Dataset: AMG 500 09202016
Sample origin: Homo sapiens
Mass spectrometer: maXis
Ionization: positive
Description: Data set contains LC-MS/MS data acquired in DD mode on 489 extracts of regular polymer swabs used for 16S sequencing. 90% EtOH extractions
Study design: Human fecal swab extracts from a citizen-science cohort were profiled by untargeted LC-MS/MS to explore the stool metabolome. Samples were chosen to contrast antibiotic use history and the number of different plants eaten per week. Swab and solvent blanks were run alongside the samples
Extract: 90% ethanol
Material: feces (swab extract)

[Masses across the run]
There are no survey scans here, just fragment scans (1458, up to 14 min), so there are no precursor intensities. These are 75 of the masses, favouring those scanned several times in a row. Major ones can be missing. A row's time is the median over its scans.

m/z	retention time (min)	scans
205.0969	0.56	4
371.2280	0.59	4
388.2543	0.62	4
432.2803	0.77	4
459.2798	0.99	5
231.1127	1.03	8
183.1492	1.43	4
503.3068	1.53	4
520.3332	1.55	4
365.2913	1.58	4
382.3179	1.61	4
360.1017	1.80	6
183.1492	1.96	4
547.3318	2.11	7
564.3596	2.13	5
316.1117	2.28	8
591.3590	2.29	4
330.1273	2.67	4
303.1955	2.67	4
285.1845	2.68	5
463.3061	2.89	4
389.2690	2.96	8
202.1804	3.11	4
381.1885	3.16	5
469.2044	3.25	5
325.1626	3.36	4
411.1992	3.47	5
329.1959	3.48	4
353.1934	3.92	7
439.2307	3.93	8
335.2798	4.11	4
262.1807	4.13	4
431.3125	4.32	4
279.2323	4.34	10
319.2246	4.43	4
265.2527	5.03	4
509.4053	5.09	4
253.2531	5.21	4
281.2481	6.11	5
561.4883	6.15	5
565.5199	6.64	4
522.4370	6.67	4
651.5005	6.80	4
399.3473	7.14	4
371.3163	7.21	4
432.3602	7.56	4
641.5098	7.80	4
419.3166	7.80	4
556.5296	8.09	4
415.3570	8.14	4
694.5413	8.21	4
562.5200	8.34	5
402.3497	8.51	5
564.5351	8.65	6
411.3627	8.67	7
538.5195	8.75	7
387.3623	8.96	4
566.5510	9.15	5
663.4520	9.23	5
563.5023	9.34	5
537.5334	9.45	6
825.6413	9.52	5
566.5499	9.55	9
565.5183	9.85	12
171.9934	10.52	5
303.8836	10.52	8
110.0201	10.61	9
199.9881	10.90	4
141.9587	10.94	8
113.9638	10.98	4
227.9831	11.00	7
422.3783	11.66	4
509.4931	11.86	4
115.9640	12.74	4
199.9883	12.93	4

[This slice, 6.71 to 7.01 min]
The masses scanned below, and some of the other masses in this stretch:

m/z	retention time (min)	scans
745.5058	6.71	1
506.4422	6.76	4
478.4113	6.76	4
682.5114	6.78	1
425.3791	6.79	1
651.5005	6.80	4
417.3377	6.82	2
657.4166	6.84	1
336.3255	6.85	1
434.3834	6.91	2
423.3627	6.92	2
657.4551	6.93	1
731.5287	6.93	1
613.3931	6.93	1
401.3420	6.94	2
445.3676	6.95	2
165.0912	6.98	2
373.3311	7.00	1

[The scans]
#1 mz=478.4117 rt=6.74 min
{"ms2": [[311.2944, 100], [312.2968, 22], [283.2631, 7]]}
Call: Ion formula C26H56NO6+; adduct and structure open. Much of the strong signal is not assigned to this ion.

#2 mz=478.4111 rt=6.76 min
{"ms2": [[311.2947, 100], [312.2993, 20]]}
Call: Ion formula C26H56NO6+; adduct and structure open. Much of the strong signal is not assigned to this ion.

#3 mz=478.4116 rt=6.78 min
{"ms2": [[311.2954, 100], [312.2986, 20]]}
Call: Ion formula C26H56NO6+; adduct and structure open. Much of the strong signal is not assigned to this ion.

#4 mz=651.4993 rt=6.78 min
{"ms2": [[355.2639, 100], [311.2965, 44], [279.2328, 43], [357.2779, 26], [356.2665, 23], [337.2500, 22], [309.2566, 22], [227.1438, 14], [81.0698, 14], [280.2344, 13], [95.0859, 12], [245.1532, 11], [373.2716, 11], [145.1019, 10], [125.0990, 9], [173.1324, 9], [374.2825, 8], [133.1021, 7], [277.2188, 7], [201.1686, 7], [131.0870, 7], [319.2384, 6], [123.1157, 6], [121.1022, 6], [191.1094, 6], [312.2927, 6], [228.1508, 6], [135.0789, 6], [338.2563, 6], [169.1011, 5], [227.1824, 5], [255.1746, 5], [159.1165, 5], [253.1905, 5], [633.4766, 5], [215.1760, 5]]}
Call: Fragments with one fitting formula: 173.1324 C13H17+, 169.1011 C13H13+, 159.1165 C12H15+, 95.0859 C7H11+, 81.0698 C6H9+.

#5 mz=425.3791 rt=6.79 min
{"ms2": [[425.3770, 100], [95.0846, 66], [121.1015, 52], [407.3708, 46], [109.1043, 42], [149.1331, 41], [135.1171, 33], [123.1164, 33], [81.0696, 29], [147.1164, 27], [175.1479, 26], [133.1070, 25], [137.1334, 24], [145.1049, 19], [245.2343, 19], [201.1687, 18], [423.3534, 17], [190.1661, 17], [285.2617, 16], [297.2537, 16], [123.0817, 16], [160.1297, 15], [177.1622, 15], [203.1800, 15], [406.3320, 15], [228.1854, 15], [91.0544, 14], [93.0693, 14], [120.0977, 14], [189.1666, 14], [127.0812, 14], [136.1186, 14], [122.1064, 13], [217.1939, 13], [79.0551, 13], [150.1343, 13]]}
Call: Ion formula probably C30H49O+.

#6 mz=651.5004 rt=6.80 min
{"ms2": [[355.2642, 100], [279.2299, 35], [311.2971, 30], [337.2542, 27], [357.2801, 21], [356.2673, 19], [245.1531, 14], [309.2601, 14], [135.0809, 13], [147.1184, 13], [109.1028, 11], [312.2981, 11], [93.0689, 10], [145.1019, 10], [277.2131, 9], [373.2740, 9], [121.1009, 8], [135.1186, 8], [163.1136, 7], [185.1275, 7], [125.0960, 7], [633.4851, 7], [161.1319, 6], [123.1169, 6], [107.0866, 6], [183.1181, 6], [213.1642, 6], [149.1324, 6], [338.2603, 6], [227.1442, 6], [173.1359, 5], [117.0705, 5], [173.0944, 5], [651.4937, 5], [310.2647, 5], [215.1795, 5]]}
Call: Fragments with one fitting formula: 149.1324 C11H17+, 135.0809 C9H11O+, 125.0960 C8H13O+, 123.1169 C9H15+, 121.1009 C9H13+, 117.0705 C9H9+.

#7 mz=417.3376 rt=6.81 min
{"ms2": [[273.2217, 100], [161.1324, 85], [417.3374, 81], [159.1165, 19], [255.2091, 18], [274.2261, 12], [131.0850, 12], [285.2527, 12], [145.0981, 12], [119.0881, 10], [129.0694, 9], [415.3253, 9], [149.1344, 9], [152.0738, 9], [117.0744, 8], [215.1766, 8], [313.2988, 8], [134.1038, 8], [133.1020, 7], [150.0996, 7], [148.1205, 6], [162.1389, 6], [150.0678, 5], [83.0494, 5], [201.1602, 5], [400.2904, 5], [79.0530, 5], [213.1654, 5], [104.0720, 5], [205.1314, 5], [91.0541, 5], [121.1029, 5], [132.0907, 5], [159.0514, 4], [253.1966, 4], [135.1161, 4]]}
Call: Likely formula C27H44O3 ([M+H]+, ion C27H45O3+). (p = 0.76).
Ranked candidates for C27H44O3 [M+H]+:
Tigogenin, CC1CCC2(OC1)OC1CC3C4CCC5CC(O)CCC5(C)C4CCC3(C)C1C2C 0.26
CC1CCC2(OC1)OC1CC3C4CCC5CCC(O)CC5(C)C4CCC3(C)C1C2C 0.14
CC1CCC2(OC1)OC1CC3C4CCC5CCCCC5(C)C4CC(O)C3(C)C1C2C 0.12
CC1=C(CCC(C)CO)OC2CC3C4CCC5CC(O)CCC5(C)C4CCC3(C)C12 0.10
CC1COC(C2OC3CC4C5CCC6CC(O)CCC6(C)C5CCC4(C)C3C2C)C1 0.05
none of these 0.33
Fragment ions:
417.3374 C27H45O3+ precursor
273.2217 C19H29O+
161.1324 C12H17+
159.1165 C12H15+
135.1161 C10H15+
133.1020 C10H13+
131.0850 C10H11+
129.0694 C10H9+
91.0541 C7H7+
83.0494 C5H7O+

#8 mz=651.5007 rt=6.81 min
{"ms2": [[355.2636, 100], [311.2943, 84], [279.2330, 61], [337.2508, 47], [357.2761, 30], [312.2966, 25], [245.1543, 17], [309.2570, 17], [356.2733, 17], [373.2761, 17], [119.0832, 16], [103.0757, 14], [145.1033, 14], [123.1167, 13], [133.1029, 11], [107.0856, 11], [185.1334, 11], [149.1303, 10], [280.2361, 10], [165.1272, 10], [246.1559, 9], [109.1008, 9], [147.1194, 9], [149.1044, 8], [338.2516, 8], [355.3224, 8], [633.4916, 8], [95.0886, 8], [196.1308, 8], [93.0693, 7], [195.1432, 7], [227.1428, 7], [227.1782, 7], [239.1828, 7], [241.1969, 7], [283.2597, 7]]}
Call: Fragments with one fitting formula: 165.1272 C11H17O+, 123.1167 C9H15+, 109.1008 C8H13+, 107.0856 C8H11+, 103.0757 C5H11O2+.

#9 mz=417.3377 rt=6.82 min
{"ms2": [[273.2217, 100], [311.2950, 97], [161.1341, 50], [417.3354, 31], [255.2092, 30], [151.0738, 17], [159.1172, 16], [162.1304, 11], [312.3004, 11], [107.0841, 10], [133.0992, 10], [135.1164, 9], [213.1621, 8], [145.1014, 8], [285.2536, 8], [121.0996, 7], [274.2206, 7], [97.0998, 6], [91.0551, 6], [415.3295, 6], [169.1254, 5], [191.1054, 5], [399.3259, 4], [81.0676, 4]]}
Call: Likely formula C27H44O3 ([M+H]+, ion C27H45O3+). A better scan would help confirm this. (p = 0.70).
Ranked candidates for C27H44O3 [M+H]+:
Tigogenin, CC1CCC2(OC1)OC1CC3C4CCC5CC(O)CCC5(C)C4CCC3(C)C1C2C 0.24
CC1CCC2(OC1)OC1CC3C4CCC5CCC(O)CC5(C)C4CCC3(C)C1C2C 0.13
CC1CCC2(OC1)OC1CC3C4CCC5CCCCC5(C)C4CC(O)C3(C)C1C2C 0.11
CC1=C(CCC(C)CO)OC2CC3C4CCC5CC(O)CCC5(C)C4CCC3(C)C12 0.09
CC1COC(C2OC3CC4C5CCC6CC(O)CCC6(C)C5CCC4(C)C3C2C)C1 0.05
none of these 0.38
Fragment ions:
399.3259 C27H43O2+
311.2950 C20H39O2+
273.2217 C19H29O+
159.1172 C12H15+
145.1014 C11H13+
135.1164 C10H15+
91.0551 C7H7+

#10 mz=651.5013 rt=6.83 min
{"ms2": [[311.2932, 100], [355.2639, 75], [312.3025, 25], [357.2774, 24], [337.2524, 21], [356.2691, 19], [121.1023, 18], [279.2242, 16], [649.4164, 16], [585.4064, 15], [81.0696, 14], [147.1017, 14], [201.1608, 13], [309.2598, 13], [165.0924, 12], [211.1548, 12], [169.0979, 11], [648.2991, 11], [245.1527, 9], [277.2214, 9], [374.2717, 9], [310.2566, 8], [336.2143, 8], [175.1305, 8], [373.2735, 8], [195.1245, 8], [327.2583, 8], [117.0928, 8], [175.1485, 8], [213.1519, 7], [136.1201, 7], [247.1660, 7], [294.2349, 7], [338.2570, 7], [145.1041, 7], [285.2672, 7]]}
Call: Fragments with one fitting formula: 169.0979 C8H13N2O2+, 147.1017 C7H15O3+, 81.0696 C6H9+.

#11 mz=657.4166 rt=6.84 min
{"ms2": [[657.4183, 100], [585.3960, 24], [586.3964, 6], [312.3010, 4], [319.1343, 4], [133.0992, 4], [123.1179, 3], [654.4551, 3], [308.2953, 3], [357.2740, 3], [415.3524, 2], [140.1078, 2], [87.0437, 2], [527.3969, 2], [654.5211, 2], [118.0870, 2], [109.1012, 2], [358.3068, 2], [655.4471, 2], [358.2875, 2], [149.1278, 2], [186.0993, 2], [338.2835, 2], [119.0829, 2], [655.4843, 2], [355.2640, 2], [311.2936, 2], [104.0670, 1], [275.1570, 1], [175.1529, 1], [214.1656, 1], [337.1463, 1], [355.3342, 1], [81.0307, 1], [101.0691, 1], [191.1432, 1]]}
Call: Fragments with one fitting formula: 109.1012 C8H13+, 87.0437 C4H7O2+.

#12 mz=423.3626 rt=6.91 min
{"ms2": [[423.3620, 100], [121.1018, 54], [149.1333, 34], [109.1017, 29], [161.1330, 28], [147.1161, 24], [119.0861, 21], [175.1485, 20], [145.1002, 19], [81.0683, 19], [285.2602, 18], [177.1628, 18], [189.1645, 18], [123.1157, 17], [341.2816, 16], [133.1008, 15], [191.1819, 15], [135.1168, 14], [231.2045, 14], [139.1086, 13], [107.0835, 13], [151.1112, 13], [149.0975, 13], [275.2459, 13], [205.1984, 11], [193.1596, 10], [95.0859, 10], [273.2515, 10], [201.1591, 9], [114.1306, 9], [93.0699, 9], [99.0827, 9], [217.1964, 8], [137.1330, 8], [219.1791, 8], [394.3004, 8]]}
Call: Ion formula probably C30H47O+. (p = 0.80).
Fragment ions:
423.3620 C30H47O+ precursor
193.1596 C13H21O+
189.1645 C14H21+
175.1485 C13H19+
161.1330 C12H17+
151.1112 C10H15O+
149.1333 C11H17+
147.1161 C11H15+
137.1330 C10H17+
135.1168 C10H15+
133.1008 C10H13+
121.1018 C9H13+
119.0861 C9H11+
109.1017 C8H13+
95.0859 C7H11+
93.0699 C7H9+

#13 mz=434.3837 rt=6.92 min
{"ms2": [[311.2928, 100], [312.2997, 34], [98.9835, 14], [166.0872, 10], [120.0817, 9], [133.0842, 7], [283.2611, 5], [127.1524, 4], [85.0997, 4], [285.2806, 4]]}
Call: Ion formula C24H52NO5+; adduct and structure open. A better scan would help confirm this. Much of the strong signal is not assigned to this ion.

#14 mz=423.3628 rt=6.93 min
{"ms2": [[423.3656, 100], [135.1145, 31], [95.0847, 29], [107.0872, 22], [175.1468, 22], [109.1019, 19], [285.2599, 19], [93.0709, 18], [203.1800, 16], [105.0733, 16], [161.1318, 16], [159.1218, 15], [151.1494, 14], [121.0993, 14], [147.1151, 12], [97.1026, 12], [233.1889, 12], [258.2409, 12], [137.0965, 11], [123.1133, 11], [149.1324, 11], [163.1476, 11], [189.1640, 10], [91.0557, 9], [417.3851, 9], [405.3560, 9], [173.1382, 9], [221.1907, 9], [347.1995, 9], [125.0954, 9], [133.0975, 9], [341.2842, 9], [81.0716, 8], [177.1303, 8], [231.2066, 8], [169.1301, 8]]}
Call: Fragments with one fitting formula: 163.1476 C12H19+, 149.1324 C11H17+, 137.0965 C9H13O+, 133.0975 C5H13N2O2+.

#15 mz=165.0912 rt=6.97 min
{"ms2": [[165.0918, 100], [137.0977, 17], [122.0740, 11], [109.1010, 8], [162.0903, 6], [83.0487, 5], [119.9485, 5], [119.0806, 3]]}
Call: Likely formula C10H12O2 ([M+H]+, ion C10H13O2+).

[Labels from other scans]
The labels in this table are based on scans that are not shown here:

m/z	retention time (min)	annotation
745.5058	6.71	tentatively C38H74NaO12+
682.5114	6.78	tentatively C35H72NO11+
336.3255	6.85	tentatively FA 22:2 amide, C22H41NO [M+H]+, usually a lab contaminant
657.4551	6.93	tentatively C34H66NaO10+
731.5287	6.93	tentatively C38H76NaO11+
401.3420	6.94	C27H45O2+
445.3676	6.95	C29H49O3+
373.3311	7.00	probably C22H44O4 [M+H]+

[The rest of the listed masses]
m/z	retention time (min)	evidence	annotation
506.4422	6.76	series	likely a PEG-type polymer or detergent, in a series with steps of C2H4O
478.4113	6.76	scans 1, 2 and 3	probably C26H56NO6+ (the spectrum may be mixed)
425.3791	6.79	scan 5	tentatively C30H49O+
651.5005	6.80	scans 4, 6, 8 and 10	unassigned
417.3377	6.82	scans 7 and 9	probably C27H44O3 [M+H]+
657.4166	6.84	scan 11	unassigned
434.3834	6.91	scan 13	probably C24H52NO5+ (the spectrum may be mixed)
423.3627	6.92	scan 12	tentatively C30H47O+
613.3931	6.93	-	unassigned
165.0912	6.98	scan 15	probably C10H12O2 [M+H]+